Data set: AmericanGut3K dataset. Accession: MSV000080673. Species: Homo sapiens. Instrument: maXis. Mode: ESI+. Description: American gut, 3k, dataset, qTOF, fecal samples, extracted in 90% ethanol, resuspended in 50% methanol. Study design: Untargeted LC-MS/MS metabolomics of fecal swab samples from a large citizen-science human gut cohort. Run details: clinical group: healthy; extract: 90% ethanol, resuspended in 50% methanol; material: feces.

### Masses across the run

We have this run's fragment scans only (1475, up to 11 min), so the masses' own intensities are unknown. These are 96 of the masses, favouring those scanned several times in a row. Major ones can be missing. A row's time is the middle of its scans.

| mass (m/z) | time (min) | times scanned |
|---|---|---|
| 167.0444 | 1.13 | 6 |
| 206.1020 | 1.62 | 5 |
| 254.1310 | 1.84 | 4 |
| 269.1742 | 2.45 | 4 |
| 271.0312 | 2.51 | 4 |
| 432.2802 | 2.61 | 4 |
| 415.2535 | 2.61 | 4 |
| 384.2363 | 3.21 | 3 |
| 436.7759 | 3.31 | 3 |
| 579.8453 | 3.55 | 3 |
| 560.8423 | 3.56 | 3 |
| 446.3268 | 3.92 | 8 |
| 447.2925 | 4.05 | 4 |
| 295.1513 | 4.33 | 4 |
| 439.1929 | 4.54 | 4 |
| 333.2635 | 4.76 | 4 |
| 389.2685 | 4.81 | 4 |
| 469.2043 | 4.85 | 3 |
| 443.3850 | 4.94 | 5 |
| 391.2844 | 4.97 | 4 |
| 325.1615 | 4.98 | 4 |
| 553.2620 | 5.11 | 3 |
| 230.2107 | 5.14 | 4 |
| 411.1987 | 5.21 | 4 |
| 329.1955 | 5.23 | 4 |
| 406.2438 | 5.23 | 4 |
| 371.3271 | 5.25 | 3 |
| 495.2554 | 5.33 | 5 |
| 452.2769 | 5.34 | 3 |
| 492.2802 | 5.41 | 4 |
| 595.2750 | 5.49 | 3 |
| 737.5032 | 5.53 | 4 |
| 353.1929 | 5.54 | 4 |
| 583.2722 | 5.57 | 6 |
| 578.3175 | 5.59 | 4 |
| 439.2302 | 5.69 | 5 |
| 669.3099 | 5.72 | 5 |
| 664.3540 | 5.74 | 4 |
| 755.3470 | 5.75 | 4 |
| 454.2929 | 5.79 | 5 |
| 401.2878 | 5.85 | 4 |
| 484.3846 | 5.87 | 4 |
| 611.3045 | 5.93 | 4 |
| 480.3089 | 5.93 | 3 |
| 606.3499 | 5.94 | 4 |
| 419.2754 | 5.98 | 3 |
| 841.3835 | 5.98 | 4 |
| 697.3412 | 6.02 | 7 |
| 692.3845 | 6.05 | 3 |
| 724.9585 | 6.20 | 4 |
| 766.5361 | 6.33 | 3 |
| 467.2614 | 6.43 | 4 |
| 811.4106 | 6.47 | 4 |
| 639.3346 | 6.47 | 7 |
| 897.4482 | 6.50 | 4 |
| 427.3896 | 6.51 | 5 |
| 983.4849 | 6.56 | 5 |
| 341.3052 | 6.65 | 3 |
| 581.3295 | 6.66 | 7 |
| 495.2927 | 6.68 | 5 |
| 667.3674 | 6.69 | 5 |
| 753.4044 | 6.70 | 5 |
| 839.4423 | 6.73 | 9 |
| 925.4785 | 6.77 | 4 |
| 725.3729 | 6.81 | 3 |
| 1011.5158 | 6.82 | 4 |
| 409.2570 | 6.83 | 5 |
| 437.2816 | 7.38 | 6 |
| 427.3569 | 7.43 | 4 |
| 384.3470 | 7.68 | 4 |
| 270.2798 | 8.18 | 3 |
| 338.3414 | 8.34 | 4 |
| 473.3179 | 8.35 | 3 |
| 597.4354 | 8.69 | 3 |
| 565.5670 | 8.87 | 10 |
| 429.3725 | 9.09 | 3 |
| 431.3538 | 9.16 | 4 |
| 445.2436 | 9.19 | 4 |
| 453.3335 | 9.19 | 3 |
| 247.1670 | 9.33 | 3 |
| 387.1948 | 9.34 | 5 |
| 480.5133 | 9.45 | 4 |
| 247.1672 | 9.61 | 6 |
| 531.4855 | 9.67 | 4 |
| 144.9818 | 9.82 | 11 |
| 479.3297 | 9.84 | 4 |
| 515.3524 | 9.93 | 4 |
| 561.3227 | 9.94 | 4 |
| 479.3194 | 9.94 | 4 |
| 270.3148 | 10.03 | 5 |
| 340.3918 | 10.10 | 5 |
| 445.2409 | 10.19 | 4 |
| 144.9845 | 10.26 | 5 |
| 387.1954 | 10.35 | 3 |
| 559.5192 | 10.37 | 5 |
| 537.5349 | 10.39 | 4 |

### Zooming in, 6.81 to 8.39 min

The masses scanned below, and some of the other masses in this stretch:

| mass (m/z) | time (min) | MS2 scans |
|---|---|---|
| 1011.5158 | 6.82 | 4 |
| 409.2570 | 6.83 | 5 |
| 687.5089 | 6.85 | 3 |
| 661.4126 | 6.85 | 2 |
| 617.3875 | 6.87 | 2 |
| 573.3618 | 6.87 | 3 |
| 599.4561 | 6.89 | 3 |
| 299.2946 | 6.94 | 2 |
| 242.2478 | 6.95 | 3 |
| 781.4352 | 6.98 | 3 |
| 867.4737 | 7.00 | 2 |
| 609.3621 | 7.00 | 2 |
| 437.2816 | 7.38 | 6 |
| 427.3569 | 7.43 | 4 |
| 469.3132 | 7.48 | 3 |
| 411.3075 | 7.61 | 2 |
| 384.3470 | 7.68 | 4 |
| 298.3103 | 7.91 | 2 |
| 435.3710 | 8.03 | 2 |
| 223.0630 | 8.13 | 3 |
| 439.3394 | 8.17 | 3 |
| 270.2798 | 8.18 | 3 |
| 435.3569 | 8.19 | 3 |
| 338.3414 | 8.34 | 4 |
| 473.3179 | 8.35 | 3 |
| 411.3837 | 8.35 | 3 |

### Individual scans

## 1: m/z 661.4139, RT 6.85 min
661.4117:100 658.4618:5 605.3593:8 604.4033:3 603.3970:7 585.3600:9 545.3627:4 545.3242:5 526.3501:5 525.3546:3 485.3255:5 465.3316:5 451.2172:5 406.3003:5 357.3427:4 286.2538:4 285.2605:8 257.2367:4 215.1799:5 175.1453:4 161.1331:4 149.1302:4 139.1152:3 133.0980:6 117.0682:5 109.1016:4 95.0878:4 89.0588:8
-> Ion formula C32H62NaO12+; adduct and structure open. A better scan would help confirm this.

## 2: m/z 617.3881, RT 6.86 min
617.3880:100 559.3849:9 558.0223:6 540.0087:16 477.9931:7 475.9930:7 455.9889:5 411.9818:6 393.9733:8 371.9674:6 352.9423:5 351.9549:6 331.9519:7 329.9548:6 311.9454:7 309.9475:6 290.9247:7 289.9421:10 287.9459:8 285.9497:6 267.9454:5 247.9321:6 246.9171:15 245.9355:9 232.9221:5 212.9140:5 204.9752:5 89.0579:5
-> Ion formula probably C30H58NaO11+. A better scan would help confirm this.

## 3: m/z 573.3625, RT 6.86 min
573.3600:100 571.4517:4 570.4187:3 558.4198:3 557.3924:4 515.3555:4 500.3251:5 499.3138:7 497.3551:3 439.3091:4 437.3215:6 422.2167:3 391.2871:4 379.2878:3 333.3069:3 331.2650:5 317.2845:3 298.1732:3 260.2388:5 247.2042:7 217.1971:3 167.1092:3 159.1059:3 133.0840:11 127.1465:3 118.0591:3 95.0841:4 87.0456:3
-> Ion formula C28H54NaO10+; adduct and structure open. A better scan would help confirm this.

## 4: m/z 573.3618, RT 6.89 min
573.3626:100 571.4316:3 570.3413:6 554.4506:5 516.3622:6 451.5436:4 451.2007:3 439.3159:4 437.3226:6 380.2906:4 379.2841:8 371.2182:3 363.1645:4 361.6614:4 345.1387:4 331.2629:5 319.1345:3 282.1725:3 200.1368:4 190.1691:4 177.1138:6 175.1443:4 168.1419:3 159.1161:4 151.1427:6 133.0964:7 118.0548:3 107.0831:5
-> Ion formula C28H54NaO10+; adduct and structure open. A better scan would help confirm this.

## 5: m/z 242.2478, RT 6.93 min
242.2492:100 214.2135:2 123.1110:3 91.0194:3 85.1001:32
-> Ion formula C15H32NO+; adduct and structure open. (p = 0.99).
Assigned peaks: 242.2492 C15H32NO+ precursor | 85.1001 C6H13+ (C9H19NO lost)

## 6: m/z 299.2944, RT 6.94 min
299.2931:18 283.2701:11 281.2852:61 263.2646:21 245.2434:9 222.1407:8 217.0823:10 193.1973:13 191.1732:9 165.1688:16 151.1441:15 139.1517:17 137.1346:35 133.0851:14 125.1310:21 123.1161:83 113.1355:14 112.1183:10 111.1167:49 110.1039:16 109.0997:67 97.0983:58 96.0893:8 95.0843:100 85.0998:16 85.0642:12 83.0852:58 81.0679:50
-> Ion formula C19H39O2+; adduct and structure open. This ion alone may not settle the call.

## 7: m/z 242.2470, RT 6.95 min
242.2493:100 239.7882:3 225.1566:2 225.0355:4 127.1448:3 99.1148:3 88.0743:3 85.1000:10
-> Ion formula probably C15H32NO+.

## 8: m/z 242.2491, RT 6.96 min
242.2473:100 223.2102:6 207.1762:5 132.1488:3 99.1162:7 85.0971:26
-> Ion formula probably C15H32NO+. A better scan would help confirm this.

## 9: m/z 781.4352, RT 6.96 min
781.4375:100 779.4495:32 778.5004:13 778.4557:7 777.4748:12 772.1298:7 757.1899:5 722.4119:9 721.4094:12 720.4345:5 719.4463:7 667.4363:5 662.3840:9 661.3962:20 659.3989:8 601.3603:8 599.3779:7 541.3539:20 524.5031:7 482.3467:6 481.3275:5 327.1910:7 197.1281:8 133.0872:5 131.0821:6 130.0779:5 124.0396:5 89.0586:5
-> Ion formula probably C39H66NaO14+. A better scan would help confirm this.

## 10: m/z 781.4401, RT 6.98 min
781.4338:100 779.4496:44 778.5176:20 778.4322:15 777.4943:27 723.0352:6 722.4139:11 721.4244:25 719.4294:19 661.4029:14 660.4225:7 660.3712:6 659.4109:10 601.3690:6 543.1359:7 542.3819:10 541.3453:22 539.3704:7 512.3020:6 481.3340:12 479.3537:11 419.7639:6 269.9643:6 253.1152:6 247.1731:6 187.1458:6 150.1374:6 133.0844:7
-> Ion formula probably C39H66NaO14+. A better scan would help confirm this.

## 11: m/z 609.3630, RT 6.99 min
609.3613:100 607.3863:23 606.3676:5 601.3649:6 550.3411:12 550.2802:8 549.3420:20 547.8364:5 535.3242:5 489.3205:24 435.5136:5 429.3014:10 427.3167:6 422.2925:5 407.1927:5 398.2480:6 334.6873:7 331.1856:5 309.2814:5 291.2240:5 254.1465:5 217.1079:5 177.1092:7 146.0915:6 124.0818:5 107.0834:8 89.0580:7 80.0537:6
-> Precursor loses C2H4O2 to 549.3420, C6H12O6 to 429.3014. Fragments with one fitting formula: 146.0915 C5H12N3O2+. No formula scored well. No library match.

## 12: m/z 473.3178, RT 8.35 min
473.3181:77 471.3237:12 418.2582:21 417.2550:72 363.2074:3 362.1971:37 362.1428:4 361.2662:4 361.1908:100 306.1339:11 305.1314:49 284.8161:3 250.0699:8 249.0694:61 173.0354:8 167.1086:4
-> C29H46O3P+; most likely C29H45O3P as [M+H]+. No structure assigned. (p = 0.92). Class: Benzene and substituted derivatives.
Candidates for C29H45O3P [M+H]+, with the chance of each: 25% CC(C)(C)c1ccc(OP(C)(=O)Oc2ccc(C(C)(C)C)cc2C(C)(C)C)c(C(C)(C)C)c1 | 14% bis(2,4-ditert-butylphenyl) methyl phosphite, COP(Oc1ccc(C(C)(C)C)cc1C(C)(C)C)Oc1ccc(C(C)(C)C)cc1C(C)(C)C | 11% Cc1cc(C(C)(C)C)c(OP(O)Oc2ccc(C(C)(C)C)cc2C(C)(C)C)c(C(C)(C)C)c1 | 50% not listed
Assigned peaks: 473.3181 C29H46O3P+ precursor | 417.2550 C25H38O3P+ (C4H8 lost) | 361.1908 C21H30O3P+ (C8H16 lost) | 305.1314 C17H22O3P+ (C12H24 lost) | 173.0354 C7H10O3P+

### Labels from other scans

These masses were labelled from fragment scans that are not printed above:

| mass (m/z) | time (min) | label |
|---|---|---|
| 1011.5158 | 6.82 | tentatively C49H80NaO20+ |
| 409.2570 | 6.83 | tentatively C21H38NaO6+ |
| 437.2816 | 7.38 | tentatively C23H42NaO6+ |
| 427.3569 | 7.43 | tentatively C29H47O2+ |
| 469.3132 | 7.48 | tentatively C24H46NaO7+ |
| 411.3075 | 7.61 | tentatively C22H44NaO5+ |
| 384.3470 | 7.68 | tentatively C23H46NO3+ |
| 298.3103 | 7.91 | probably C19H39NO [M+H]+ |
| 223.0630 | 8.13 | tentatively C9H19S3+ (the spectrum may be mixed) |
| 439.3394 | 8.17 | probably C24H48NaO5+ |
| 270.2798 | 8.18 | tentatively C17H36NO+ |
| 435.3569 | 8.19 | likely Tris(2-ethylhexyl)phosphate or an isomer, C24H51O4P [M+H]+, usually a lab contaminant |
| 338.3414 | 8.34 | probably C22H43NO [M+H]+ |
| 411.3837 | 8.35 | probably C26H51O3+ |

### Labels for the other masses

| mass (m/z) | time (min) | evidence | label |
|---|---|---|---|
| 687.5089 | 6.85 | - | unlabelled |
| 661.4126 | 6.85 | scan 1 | probably C32H62NaO12+, in a PEG-type series, so probably a contaminant |
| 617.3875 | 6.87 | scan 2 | tentatively C30H58NaO11+, in a PEG-type series, so probably a contaminant |
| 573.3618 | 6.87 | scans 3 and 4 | probably C28H54NaO10+, in a PEG-type series, so probably a contaminant |
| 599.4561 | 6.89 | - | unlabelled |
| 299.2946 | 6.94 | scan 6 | probably C19H39O2+ |
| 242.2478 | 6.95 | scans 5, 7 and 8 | C15H32NO+ |
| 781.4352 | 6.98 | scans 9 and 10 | tentatively C39H66NaO14+ |
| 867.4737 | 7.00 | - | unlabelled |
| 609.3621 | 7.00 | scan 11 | unlabelled |
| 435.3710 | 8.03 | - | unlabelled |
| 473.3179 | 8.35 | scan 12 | probably C29H45O3P [M+H]+ |